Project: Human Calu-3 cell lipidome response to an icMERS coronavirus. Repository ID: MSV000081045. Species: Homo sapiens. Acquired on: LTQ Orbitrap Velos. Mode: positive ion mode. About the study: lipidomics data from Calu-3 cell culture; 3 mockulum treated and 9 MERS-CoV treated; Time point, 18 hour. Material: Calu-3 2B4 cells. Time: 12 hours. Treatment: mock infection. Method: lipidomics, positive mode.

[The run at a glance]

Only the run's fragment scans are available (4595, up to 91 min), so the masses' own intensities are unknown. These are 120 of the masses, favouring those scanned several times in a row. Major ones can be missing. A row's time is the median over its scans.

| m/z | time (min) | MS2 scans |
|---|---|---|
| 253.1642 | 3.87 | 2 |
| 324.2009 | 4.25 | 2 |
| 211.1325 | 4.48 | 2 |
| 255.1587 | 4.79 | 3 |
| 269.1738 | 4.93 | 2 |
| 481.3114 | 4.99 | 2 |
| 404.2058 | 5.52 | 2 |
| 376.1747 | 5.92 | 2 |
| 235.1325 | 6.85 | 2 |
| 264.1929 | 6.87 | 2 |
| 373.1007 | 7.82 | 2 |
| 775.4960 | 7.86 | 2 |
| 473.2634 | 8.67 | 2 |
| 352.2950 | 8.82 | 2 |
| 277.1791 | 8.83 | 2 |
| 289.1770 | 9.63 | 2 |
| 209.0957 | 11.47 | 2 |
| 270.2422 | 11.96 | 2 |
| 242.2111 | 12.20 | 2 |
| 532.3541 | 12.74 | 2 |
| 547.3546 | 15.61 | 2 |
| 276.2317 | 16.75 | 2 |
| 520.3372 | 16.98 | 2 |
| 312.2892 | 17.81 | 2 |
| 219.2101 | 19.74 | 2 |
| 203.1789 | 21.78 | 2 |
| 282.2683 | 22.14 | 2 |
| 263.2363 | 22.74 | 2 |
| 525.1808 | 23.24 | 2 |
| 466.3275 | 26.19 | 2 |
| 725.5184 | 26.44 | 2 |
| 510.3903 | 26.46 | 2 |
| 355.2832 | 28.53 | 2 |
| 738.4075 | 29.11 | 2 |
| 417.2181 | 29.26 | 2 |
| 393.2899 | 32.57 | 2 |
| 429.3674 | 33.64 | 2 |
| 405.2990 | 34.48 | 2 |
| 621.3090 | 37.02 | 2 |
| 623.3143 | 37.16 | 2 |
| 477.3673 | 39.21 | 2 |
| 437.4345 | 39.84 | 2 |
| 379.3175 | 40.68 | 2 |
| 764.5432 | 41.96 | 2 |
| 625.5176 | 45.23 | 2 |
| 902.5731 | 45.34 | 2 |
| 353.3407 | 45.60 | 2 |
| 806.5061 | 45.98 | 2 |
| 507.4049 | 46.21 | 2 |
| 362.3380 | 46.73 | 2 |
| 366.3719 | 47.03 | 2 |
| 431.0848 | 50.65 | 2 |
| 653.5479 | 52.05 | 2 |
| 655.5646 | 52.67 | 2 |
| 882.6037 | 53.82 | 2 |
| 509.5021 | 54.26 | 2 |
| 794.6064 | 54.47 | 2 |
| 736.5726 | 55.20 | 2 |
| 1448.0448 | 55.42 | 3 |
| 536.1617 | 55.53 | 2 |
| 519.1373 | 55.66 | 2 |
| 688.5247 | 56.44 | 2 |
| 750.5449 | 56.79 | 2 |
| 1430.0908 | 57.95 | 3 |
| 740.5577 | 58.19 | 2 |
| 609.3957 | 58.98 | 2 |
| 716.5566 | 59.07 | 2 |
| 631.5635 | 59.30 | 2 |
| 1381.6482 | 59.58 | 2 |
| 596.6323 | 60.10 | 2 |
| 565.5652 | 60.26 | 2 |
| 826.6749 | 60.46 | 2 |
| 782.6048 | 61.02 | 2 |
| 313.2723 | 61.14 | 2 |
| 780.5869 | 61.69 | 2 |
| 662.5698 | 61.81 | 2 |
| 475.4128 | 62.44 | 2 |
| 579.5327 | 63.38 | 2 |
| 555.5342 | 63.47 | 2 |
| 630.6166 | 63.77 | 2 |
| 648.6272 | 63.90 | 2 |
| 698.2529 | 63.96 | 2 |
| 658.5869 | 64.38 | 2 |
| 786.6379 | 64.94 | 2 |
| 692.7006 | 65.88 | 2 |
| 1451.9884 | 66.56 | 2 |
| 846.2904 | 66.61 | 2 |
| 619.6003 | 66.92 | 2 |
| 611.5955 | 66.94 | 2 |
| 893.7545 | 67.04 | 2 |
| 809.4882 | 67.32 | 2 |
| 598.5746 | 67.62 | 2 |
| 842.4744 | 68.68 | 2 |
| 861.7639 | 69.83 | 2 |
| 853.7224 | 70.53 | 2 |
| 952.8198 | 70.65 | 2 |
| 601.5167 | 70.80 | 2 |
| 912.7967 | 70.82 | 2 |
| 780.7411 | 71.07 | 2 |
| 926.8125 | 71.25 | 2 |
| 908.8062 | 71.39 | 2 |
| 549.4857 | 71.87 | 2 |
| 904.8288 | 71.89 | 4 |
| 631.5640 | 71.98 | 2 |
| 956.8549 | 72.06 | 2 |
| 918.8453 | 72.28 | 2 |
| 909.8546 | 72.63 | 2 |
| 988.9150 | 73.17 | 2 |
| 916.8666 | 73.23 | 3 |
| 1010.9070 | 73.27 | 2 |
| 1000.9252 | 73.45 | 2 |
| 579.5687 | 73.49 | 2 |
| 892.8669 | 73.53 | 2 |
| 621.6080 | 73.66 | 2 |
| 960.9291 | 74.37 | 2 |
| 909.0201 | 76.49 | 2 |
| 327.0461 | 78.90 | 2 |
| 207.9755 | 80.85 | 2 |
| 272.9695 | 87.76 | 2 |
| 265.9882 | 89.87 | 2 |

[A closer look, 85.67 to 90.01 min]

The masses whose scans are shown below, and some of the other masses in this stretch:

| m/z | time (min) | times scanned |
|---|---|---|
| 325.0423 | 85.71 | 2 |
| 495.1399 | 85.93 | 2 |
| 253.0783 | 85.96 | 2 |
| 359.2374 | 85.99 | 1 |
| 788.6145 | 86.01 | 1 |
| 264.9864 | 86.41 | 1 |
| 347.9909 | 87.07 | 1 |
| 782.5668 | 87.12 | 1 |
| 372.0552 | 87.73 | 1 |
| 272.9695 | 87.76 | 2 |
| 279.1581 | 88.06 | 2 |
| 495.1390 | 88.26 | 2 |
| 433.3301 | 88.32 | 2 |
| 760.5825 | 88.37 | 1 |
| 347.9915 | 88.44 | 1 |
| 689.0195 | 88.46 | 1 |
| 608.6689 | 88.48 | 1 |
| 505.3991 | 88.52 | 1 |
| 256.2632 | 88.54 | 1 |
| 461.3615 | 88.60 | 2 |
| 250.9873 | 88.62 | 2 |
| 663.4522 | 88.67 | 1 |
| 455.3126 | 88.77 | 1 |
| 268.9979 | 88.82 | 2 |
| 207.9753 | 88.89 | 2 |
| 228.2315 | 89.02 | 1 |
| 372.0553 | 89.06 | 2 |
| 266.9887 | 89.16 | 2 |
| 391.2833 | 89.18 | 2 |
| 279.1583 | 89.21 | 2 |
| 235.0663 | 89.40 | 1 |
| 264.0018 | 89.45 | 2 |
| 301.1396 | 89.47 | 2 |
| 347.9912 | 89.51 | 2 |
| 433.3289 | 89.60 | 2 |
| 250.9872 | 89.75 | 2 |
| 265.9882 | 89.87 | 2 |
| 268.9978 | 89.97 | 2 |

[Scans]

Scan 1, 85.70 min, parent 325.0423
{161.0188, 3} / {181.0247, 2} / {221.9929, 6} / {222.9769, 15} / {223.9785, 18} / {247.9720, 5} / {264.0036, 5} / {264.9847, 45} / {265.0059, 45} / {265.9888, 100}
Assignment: Likely calcium adduct ion: CaC16H15NO2S+. (p = 0.63)

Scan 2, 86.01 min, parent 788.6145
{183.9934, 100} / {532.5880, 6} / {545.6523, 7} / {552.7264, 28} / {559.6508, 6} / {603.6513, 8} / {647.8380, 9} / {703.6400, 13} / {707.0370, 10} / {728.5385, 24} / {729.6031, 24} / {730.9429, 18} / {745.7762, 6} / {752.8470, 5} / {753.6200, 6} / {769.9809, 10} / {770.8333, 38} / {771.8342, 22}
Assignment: Tentative composition C44H87NO8P+.

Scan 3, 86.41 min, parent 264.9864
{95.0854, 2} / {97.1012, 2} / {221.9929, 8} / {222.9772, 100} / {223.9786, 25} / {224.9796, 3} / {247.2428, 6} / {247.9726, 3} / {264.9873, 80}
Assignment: Neutral losses: C2H2O to 222.9772. Ranked ion formulas (unconfirmed): C4H11O9P2+, score 0.10.

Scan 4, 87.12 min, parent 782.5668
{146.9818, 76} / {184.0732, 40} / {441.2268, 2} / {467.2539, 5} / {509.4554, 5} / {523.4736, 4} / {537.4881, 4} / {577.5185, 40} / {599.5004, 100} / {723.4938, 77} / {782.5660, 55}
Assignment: Lipid PC 34:1 (C42H82NO8P, [M+Na]+); chains and positions are not fixed. (p = 0.96).
Annotated peaks:
782.5660 precursor
723.4938 C39H73NaO8P+
599.5004 C37H68NaO4+
467.2539 C23H41NaO6P+
146.9818 C2H5NaO4P+

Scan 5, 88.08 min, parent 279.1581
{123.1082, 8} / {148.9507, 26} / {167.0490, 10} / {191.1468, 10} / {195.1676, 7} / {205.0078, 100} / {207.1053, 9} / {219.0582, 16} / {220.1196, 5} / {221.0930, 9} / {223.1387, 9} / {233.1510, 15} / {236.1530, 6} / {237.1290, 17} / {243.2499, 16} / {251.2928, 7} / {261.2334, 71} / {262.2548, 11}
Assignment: The ion is C16H23O4+. This scan alone may not settle the call. Some main peaks are unassigned, so the spectrum may be mixed.

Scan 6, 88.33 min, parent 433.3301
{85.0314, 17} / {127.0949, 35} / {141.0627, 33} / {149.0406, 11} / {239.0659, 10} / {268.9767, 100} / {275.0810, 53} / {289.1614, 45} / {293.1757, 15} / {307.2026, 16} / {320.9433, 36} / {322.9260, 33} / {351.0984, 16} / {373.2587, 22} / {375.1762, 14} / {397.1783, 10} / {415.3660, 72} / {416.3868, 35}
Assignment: Tentative composition C27H45O4+. Some main peaks are unassigned, so the spectrum may be mixed.

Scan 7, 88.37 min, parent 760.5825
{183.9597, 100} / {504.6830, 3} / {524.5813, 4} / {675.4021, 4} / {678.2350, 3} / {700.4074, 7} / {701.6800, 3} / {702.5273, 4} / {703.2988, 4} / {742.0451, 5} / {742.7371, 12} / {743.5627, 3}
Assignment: Tentative composition C42H83NO8P+. This scan alone may not settle the call. Some main peaks are unassigned, so the spectrum may be mixed.

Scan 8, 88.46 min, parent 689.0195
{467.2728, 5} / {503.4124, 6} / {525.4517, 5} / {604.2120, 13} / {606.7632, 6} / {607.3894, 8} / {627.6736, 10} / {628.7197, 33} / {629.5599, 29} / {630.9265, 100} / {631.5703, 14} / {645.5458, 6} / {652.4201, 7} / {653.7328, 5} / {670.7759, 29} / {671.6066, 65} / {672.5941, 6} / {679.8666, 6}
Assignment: Likely inorganic or metal-containing ion. (p = 0.65)

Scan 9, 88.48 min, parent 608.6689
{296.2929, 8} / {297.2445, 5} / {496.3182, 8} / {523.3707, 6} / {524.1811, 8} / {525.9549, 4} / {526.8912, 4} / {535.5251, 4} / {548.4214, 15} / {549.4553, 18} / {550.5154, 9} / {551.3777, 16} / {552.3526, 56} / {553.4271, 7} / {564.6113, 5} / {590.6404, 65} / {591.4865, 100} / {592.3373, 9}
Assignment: Tentative composition C41H86NO+. This scan alone may not settle the call.

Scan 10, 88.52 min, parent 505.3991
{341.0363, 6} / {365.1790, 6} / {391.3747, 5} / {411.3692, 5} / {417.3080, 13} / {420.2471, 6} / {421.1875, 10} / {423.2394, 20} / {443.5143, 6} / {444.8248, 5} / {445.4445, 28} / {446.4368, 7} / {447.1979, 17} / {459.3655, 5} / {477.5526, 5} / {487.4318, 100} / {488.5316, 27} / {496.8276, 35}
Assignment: Tentative composition C30H53N2O4+. This scan alone may not settle the call. Some main peaks are unassigned, so the spectrum may be mixed.

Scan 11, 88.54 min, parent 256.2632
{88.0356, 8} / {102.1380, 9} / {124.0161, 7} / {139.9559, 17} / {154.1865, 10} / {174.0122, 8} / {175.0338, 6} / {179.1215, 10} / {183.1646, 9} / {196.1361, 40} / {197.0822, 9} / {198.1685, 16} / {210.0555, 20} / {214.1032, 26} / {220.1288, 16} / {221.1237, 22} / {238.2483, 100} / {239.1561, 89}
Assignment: Tentative composition C16H34NO+. This scan alone may not settle the call. Some main peaks are unassigned, so the spectrum may be mixed.

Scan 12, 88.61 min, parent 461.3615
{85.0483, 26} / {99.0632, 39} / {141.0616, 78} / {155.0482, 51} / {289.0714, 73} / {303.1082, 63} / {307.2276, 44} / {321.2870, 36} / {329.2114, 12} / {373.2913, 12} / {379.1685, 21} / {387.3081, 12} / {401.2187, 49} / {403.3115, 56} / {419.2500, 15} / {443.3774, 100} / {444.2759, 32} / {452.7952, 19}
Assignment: Tentative composition C29H49O4+. This scan alone may not settle the call. Some main peaks are unassigned, so the spectrum may be mixed.

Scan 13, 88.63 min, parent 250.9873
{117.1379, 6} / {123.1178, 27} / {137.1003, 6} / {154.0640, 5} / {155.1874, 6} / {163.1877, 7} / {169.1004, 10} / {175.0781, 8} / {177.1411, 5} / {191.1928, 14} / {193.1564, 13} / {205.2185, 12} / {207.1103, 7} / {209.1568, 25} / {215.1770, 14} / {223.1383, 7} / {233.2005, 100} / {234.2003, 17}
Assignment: Likely inorganic or metal-containing ion. This scan alone may not settle the call. (p = 0.78)

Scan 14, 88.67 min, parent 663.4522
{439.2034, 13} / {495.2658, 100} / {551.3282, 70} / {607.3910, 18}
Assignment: Tentatively Tris(2,4-di-tert-butylphenyl)phosphate, CC(C)(C)c1ccc(OP(=O)(Oc2ccc(C(C)(C)C)cc2C(C)(C)C)Oc2ccc(C(C)(C)C)cc2C(C)(C)C)c(C(C)(C)C)c1 (C42H63O4P, [M+H]+). (p = 0.54). Class: Organic phosphoric acids and derivatives.
Annotated peaks:
607.3910 C38H56O4P+
551.3282 C34H48O4P+
495.2658 C30H40O4P+
439.2034 C26H32O4P+
Structure candidates for C42H63O4P [M+H]+, most likely first:
Tris(2,4-di-tert-butylphenyl)phosphate, CC(C)(C)c1ccc(OP(=O)(Oc2ccc(C(C)(C)C)cc2C(C)(C)C)Oc2ccc(C(C)(C)C)cc2C(C)(C)C)c(C(C)(C)C)c1 54%
tris(3,5-ditert-butylphenyl) phosphate, CC(C)(C)c1cc(OP(=O)(Oc2cc(C(C)(C)C)cc(C(C)(C)C)c2)Oc2cc(C(C)(C)C)cc(C(C)(C)C)c2)cc(C(C)(C)C)c1 4%
something else 42%

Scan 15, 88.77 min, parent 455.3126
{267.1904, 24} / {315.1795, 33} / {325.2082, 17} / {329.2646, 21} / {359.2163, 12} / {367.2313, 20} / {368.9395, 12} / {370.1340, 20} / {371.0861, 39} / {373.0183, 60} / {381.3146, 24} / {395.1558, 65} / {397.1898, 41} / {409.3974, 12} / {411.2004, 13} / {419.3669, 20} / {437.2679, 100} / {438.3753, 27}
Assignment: Tentative composition C27H44NaO4+. This scan alone may not settle the call.

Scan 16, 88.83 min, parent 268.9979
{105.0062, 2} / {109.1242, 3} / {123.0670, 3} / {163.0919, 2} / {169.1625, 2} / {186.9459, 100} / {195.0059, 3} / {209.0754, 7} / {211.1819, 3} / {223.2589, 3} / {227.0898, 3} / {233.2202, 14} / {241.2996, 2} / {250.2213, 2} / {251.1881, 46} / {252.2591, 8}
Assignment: Likely salt cluster ion: C6H9O6Na4+. This scan alone may not settle the call. (p = 0.95)

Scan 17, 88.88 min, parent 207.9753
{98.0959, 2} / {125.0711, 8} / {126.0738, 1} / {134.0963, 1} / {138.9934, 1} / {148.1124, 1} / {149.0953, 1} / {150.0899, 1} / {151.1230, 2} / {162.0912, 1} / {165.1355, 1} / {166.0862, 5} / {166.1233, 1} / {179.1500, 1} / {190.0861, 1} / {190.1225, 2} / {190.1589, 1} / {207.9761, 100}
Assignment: Not annotated.

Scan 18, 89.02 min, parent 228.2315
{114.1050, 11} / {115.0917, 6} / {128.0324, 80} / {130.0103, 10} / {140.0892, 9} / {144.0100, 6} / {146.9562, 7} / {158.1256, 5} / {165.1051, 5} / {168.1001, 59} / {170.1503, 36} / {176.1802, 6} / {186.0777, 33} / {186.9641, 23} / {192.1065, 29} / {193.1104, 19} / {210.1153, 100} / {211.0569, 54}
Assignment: Tentative composition C14H30NO+. Some main peaks are unassigned, so the spectrum may be mixed.

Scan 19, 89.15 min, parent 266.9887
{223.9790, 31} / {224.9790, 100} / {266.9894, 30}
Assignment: Likely inorganic or metal-containing ion. (p = 0.80)

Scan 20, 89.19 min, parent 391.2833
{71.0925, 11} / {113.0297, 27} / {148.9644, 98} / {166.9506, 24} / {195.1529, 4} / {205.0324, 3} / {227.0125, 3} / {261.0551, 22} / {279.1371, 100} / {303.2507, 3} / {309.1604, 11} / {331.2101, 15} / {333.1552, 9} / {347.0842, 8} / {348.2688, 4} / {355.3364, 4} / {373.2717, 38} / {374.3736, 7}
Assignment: Tentative composition C24H39O4+. Some main peaks are unassigned, so the spectrum may be mixed.

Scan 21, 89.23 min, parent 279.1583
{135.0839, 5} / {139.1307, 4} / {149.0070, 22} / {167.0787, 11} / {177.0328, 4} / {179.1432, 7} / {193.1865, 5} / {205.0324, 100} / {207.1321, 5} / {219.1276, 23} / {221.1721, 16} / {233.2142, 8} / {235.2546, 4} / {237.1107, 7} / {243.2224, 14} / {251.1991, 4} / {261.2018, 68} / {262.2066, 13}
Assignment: The ion is C16H23O4+. This scan alone may not settle the call. Some main peaks are unassigned, so the spectrum may be mixed.

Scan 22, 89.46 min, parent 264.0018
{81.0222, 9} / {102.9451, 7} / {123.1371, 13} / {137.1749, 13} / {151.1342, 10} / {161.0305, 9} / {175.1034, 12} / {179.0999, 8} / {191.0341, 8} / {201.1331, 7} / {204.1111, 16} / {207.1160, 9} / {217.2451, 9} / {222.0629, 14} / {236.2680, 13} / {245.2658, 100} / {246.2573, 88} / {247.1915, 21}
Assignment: Likely inorganic or metal-containing ion. This scan alone may not settle the call. (p = 0.78)

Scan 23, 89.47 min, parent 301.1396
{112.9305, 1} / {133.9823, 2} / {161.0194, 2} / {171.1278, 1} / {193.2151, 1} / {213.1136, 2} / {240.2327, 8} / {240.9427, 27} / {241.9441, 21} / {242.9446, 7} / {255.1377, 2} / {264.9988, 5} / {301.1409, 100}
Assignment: Tentative composition C16H22NaO4+. Another ion of the same compound would help confirm this.

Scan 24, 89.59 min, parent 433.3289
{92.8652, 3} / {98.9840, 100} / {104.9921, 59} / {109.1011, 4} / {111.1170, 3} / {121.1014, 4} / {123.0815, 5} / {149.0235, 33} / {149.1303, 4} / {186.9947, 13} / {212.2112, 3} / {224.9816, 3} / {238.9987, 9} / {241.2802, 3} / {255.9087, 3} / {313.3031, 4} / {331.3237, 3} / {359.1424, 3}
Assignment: Tentative composition C27H45O4+. This scan alone may not settle the call. Some main peaks are unassigned, so the spectrum may be mixed.

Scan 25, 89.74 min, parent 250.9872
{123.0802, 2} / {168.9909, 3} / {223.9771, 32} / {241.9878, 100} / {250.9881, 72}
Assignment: Likely inorganic or metal-containing ion. (p = 0.80)

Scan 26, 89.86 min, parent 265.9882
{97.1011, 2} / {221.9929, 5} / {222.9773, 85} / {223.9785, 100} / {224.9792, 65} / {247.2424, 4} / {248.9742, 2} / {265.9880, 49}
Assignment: Likely inorganic or metal-containing ion. (p = 0.80)

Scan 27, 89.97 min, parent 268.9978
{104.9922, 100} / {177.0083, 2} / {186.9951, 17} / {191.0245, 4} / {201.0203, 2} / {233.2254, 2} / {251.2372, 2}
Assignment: Likely salt cluster ion: C6H9O6Na4+. (p = 0.97)

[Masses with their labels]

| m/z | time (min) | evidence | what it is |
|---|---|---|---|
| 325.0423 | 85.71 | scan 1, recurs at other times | probably a calcium adduct ion (perhaps background, or a peak's tail) |
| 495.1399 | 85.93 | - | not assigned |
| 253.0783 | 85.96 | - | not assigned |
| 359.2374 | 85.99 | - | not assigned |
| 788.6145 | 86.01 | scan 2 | tentatively C44H87NO8P+ |
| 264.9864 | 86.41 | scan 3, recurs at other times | not assigned (perhaps background, or a peak's tail) |
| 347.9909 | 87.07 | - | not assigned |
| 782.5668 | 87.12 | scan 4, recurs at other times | PC 34:1, C42H82NO8P [M+Na]+ (perhaps background, or a peak's tail) |
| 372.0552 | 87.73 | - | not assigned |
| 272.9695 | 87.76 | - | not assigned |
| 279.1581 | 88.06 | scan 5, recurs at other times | probably C16H23O4+ (the spectrum may be mixed) (perhaps background, or a peak's tail) |
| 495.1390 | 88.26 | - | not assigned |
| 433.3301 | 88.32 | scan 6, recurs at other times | tentatively C27H45O4+ (the spectrum may be mixed) (perhaps background, or a peak's tail) |
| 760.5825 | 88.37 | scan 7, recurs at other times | tentatively C42H83NO8P+ (the spectrum may be mixed) (perhaps background, or a peak's tail) |
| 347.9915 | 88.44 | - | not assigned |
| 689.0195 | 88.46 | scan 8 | probably an inorganic or metal-containing ion |
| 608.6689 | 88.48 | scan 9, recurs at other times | tentatively C41H86NO+ (perhaps background, or a peak's tail) |
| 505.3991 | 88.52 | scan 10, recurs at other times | tentatively C30H53N2O4+ (the spectrum may be mixed) (perhaps background, or a peak's tail) |
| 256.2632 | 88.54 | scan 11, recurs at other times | tentatively C16H34NO+ (the spectrum may be mixed) (perhaps background, or a peak's tail) |
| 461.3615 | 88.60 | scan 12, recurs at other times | tentatively C29H49O4+ (the spectrum may be mixed) (perhaps background, or a peak's tail) |
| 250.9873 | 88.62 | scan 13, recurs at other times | probably an inorganic or metal-containing ion (perhaps background, or a peak's tail) |
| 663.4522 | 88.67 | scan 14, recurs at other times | tentatively Tris(2,4-di-tert-butylphenyl)phosphate, C42H63O4P [M+H]+, usually a lab contaminant (perhaps background, or a peak's tail) |
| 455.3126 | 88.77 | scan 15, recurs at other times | tentatively C27H44NaO4+ (perhaps background, or a peak's tail) |
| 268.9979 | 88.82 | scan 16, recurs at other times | probably a salt cluster ion (perhaps background, or a peak's tail) |
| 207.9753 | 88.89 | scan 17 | not assigned |
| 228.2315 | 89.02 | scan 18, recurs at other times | tentatively C14H30NO+ (the spectrum may be mixed) (perhaps background, or a peak's tail) |
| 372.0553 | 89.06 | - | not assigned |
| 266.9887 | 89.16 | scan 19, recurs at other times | probably an inorganic or metal-containing ion (perhaps background, or a peak's tail) |
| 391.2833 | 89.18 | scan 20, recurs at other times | tentatively C24H39O4+ (the spectrum may be mixed) (perhaps background, or a peak's tail) |
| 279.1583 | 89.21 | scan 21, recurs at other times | probably C16H23O4+ (the spectrum may be mixed) (perhaps background, or a peak's tail) |
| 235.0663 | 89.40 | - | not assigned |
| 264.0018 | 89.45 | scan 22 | probably an inorganic or metal-containing ion |
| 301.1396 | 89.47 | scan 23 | tentatively C16H22NaO4+ |
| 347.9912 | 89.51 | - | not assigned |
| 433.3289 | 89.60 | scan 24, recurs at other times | tentatively C27H45O4+ (the spectrum may be mixed) (perhaps background, or a peak's tail) |
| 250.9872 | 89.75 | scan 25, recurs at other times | probably an inorganic or metal-containing ion (perhaps background, or a peak's tail) |
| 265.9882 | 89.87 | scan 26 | probably an inorganic or metal-containing ion |
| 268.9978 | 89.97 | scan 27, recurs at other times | probably a salt cluster ion (perhaps background, or a peak's tail) |